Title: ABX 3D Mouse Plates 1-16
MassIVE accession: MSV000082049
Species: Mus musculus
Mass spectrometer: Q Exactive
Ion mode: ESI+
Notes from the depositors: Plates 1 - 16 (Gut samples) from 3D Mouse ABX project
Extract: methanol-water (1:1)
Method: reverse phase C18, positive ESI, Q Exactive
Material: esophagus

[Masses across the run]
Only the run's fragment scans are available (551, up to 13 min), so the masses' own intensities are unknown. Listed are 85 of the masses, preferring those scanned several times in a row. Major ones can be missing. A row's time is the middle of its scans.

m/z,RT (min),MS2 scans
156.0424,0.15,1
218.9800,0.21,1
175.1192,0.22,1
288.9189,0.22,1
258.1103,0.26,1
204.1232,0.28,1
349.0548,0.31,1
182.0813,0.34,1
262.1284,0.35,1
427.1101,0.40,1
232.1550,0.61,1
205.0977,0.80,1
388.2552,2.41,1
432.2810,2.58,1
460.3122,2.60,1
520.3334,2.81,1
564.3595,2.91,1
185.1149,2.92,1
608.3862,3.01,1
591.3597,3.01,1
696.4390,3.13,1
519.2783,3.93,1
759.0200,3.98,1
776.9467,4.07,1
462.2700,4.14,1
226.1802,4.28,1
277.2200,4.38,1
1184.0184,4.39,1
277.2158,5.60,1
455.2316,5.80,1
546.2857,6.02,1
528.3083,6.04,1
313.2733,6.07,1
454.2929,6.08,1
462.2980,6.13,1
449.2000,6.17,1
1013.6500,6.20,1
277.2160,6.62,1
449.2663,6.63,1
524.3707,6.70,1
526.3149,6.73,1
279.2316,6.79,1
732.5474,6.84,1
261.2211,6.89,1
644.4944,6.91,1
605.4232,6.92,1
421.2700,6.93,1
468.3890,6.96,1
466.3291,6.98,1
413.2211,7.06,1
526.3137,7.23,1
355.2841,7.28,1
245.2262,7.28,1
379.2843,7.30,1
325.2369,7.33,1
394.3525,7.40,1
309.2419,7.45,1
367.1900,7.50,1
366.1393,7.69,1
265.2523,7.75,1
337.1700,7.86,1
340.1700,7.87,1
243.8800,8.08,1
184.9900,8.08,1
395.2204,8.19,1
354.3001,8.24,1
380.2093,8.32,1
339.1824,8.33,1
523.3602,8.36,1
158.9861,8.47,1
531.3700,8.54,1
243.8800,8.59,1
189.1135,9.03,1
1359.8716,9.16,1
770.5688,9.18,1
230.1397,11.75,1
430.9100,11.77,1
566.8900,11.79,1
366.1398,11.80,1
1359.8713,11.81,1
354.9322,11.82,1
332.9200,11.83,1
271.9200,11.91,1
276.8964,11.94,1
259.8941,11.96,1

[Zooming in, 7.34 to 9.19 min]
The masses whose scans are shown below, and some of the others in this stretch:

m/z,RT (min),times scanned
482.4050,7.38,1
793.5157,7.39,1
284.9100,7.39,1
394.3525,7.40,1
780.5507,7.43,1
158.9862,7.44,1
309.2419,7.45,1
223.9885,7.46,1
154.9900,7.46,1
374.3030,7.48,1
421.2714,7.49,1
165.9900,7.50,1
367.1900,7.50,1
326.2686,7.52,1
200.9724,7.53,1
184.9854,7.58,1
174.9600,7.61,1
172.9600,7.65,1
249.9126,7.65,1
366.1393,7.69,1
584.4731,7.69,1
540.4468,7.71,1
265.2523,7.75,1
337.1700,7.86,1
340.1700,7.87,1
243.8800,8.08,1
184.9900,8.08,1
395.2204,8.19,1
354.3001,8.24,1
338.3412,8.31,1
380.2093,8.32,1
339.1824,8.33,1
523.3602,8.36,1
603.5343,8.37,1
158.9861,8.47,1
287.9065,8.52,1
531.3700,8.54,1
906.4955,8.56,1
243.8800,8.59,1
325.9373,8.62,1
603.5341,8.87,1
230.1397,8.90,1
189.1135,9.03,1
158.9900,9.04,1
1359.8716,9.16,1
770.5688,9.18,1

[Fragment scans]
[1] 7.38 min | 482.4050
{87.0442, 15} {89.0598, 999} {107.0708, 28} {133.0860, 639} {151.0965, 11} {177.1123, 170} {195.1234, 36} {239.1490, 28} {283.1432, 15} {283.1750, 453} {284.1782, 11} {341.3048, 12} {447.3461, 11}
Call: Likely formula C25H52O7 ([M+NH4]+, ion C25H56NO7+). Estimated probability 0.89. Class: Organooxygen compounds.
Ranked candidates for C25H52O7 [M+NH4]+:
  0.27 CCCCCCCCCCCCCOCCOCCOCCOCCOCCOCCO
  0.08 CCCCCCCCCCCC(C)OCCOCCOCCOCCOCCOCCO (in silico)
  0.65 other
Assigned peaks:
  283.1750 C12H27O7+

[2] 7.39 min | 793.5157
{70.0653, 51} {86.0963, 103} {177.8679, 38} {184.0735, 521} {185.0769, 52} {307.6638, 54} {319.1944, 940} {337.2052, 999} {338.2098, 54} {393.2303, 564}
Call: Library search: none. No formula scored well. Small ions: 86.0963 C5H12N+, 70.0653 C4H8N+.

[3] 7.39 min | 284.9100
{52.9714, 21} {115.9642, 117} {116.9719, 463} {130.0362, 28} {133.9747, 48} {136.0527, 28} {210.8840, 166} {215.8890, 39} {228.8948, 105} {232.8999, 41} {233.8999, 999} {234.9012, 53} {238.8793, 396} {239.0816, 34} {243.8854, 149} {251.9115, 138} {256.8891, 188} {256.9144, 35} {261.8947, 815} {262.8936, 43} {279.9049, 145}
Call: Reads as inorganic or metal-containing ion. Estimated probability 0.80.

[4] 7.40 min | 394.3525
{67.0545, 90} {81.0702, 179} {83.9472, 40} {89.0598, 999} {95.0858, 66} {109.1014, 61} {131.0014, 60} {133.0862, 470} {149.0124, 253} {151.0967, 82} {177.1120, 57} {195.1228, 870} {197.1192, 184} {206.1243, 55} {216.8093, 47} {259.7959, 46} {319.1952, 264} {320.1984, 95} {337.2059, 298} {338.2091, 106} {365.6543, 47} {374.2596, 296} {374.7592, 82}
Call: Likely formula C21H44O5 ([M+NH4]+, ion C21H48NO5+). Estimated probability 0.89. Class: Organooxygen compounds. A better scan would help confirm this.
Ranked candidates for C21H44O5 [M+NH4]+:
  0.14 2-[2-[2-(2-tridecoxyethoxy)ethoxy]ethoxy]ethanol, CCCCCCCCCCCCCOCCOCCOCCOCCO
  0.03 CCCCCCCCCCCC(C)OCCOCCOCCOCCO (in silico)
  0.83 other
Assigned peaks:
  67.0545 C5H7+
  81.0702 C6H9+
  95.0858 C7H11+
  109.1014 C8H13+
  151.0967 C6H15O4+
  195.1228 C8H19O5+

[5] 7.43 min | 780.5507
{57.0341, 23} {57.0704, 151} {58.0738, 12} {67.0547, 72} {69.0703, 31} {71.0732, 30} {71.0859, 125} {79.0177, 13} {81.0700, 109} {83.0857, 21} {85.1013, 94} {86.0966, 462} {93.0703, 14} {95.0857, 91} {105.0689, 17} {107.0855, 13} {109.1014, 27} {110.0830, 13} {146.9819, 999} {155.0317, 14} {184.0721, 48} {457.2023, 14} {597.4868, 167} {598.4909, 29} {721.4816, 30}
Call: Likely formula C42H80NO8P ([M+Na]+, ion C42H80NNaO8P+). Estimated probability 0.88. Class: Glycerophospholipids.
Assigned peaks:
  57.0704 C4H9+
  67.0547 C5H7+
  71.0859 C5H11+
  81.0700 C6H9+
  85.1013 C6H13+
  86.0966 C5H12N+
  95.0857 C7H11+
  146.9819 C2H5NaO4P+

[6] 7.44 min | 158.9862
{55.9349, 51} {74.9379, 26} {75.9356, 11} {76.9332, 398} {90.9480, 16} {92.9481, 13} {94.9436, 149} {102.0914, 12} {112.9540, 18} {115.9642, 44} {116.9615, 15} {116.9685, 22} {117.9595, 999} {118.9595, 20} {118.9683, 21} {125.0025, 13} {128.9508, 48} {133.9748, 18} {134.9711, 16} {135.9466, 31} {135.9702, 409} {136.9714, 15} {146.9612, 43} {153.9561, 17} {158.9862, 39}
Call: Reads as inorganic or metal-containing ion. Estimated probability 0.80.

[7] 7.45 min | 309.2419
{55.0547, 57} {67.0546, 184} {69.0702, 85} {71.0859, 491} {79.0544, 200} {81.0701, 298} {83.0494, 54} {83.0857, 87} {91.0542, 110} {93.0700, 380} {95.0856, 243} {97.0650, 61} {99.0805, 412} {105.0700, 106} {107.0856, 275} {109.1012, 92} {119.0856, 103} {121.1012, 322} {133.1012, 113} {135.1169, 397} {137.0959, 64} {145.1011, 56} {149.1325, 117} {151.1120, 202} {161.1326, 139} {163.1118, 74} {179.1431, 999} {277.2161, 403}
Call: A weak lead: FA 18:3;O methyl ester, C19H32O3, [M+H]+. Estimated probability 0.65.
Assigned peaks:
  55.0547 C4H7+
  67.0546 C5H7+
  69.0702 C5H9+
  71.0859 C5H11+
  79.0544 C6H7+
  81.0701 C6H9+
  83.0494 C5H7O+
  83.0857 C6H11+
  91.0542 C7H7+
  93.0700 C7H9+
  95.0856 C7H11+
  97.0650 C6H9O+
  99.0805 C6H11O+
  105.0700 C8H9+
  107.0856 C8H11+
  109.1012 C8H13+
  119.0856 C9H11+
  121.1012 C9H13+
  133.1012 C10H13+
  135.1169 C10H15+
  137.0959 C9H13O+
  145.1011 C11H13+
  149.1325 C11H17+
  151.1120 C10H15O+
  161.1326 C12H17+
  163.1118 C11H15O+
  179.1431 C12H19O+
  277.2161 C18H29O2+ loss of CH4O

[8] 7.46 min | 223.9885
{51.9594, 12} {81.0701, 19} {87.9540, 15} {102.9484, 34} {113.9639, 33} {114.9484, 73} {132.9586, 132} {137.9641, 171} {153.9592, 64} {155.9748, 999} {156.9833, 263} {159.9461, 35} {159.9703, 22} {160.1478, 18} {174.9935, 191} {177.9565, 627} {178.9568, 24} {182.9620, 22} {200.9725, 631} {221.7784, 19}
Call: Reads as inorganic or metal-containing ion. Estimated probability 0.80.

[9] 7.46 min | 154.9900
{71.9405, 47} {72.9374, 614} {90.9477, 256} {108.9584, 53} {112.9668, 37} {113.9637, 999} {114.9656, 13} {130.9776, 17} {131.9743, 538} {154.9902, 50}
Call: Reads as inorganic or metal-containing ion. Estimated probability 0.80.

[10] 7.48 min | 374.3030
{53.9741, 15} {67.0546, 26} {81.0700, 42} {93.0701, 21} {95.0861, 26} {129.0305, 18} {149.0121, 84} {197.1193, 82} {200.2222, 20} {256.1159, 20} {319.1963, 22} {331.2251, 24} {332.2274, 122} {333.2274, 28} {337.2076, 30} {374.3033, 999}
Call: The ion is C22H41NNaO2+. This ion alone may not settle the call.

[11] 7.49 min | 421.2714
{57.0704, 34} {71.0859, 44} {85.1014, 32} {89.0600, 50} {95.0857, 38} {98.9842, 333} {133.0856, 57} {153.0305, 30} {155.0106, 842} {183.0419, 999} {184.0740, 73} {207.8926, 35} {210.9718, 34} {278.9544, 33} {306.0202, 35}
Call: Tentative composition C21H42O6P+. Estimated probability 0.58.
Assigned peaks:
  71.0859 C5H11+
  98.9842 H4O4P+
  155.0106 C3H8O5P+
  183.0419 C5H12O5P+

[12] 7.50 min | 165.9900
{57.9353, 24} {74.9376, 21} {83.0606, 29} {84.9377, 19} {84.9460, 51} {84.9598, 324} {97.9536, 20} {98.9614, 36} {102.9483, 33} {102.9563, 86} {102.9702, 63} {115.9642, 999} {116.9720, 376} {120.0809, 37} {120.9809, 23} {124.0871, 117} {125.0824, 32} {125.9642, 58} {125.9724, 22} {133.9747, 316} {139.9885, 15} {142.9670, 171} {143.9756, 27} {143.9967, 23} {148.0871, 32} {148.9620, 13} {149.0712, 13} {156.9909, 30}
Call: Reads as inorganic or metal-containing ion. Estimated probability 0.80.

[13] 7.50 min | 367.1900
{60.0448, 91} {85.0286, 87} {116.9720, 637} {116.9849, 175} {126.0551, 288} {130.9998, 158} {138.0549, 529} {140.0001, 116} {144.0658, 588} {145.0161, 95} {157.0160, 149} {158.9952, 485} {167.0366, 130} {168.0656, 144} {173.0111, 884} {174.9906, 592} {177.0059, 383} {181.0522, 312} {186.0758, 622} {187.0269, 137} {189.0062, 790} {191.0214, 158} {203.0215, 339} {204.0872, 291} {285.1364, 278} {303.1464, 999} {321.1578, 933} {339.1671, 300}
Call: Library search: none. No formula scored well. Small ions: 144.0658 C6H10NO3+, 126.0551 C6H8NO2+, 85.0286 C4H5O2+, 60.0448 C2H6NO+.

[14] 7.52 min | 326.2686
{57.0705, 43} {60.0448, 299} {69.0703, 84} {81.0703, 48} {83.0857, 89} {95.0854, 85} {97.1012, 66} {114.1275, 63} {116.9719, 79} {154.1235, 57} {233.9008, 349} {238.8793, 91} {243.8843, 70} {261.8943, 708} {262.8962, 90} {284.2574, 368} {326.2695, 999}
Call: The ion is C19H36NO3+. A better scan would help confirm this.

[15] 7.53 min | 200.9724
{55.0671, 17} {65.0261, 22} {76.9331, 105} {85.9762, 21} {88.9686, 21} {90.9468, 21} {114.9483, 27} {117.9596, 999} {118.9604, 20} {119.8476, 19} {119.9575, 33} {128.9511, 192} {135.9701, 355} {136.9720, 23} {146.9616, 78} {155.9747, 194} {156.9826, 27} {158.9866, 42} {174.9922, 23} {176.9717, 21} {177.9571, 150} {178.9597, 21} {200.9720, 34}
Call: Reads as inorganic or metal-containing ion. Estimated probability 0.80.

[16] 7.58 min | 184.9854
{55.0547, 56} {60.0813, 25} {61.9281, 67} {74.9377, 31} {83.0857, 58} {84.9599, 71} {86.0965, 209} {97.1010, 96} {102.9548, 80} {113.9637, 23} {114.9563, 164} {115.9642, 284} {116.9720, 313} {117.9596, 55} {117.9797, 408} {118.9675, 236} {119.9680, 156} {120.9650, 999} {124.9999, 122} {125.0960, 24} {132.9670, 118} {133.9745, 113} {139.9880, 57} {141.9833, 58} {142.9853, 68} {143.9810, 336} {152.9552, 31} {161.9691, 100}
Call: Reads as inorganic or metal-containing ion. A better scan would help confirm this. Estimated probability 0.78.

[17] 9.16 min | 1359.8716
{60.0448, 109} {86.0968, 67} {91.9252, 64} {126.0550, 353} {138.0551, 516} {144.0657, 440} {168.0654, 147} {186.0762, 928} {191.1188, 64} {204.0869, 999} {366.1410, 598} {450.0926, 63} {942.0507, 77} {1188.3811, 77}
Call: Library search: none. No formula scored well. Small ions: 144.0657 C6H10NO3+, 138.0551 C7H8NO2+, 126.0550 C6H8NO2+, 86.0968 C5H12N+, 60.0448 C2H6NO+.

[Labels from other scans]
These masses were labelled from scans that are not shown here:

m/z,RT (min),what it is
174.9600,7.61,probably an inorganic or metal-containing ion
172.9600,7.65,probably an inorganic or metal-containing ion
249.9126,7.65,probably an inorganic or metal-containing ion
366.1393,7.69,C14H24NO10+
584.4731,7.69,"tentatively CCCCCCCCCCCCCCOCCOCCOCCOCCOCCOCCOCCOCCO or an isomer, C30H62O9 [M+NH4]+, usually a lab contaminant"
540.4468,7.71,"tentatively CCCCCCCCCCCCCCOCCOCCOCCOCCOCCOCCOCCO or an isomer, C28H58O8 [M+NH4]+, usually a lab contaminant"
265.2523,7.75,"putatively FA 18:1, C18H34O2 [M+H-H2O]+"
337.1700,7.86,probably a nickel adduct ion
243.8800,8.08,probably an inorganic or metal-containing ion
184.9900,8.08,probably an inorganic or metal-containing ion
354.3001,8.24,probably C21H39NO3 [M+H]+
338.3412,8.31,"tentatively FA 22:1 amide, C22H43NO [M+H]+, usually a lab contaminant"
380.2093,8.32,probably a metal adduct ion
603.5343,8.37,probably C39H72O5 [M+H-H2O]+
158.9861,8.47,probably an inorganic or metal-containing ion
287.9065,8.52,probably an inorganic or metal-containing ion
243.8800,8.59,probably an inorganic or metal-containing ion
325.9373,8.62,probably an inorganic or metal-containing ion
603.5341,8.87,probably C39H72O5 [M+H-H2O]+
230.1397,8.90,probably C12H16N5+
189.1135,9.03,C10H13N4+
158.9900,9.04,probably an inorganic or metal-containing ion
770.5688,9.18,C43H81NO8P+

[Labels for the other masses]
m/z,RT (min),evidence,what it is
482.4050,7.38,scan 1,probably C25H52O7 [M+NH4]+
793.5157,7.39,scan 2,unassigned
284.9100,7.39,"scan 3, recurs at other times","probably an inorganic or metal-containing ion (perhaps background, or a peak's tail)"
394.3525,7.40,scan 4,probably C21H44O5 [M+NH4]+
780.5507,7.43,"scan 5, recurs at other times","probably C42H80NO8P [M+Na]+ (perhaps background, or a peak's tail)"
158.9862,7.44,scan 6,probably an inorganic or metal-containing ion
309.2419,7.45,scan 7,"tentatively FA 18:3;O methyl ester, C19H32O3 [M+H]+"
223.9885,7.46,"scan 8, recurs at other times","probably an inorganic or metal-containing ion (perhaps background, or a peak's tail)"
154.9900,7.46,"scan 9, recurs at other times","probably an inorganic or metal-containing ion (perhaps background, or a peak's tail)"
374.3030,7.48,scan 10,probably C22H41NNaO2+
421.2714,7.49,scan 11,tentatively C21H42O6P+
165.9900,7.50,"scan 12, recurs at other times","probably an inorganic or metal-containing ion (perhaps background, or a peak's tail)"
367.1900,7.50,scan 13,unassigned
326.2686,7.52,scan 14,probably C19H36NO3+
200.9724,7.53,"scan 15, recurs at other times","probably an inorganic or metal-containing ion (perhaps background, or a peak's tail)"
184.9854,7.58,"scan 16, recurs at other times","probably an inorganic or metal-containing ion (perhaps background, or a peak's tail)"
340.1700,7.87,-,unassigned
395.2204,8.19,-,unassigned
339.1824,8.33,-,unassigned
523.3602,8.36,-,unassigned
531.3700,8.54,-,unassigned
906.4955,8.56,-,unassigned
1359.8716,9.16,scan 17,unassigned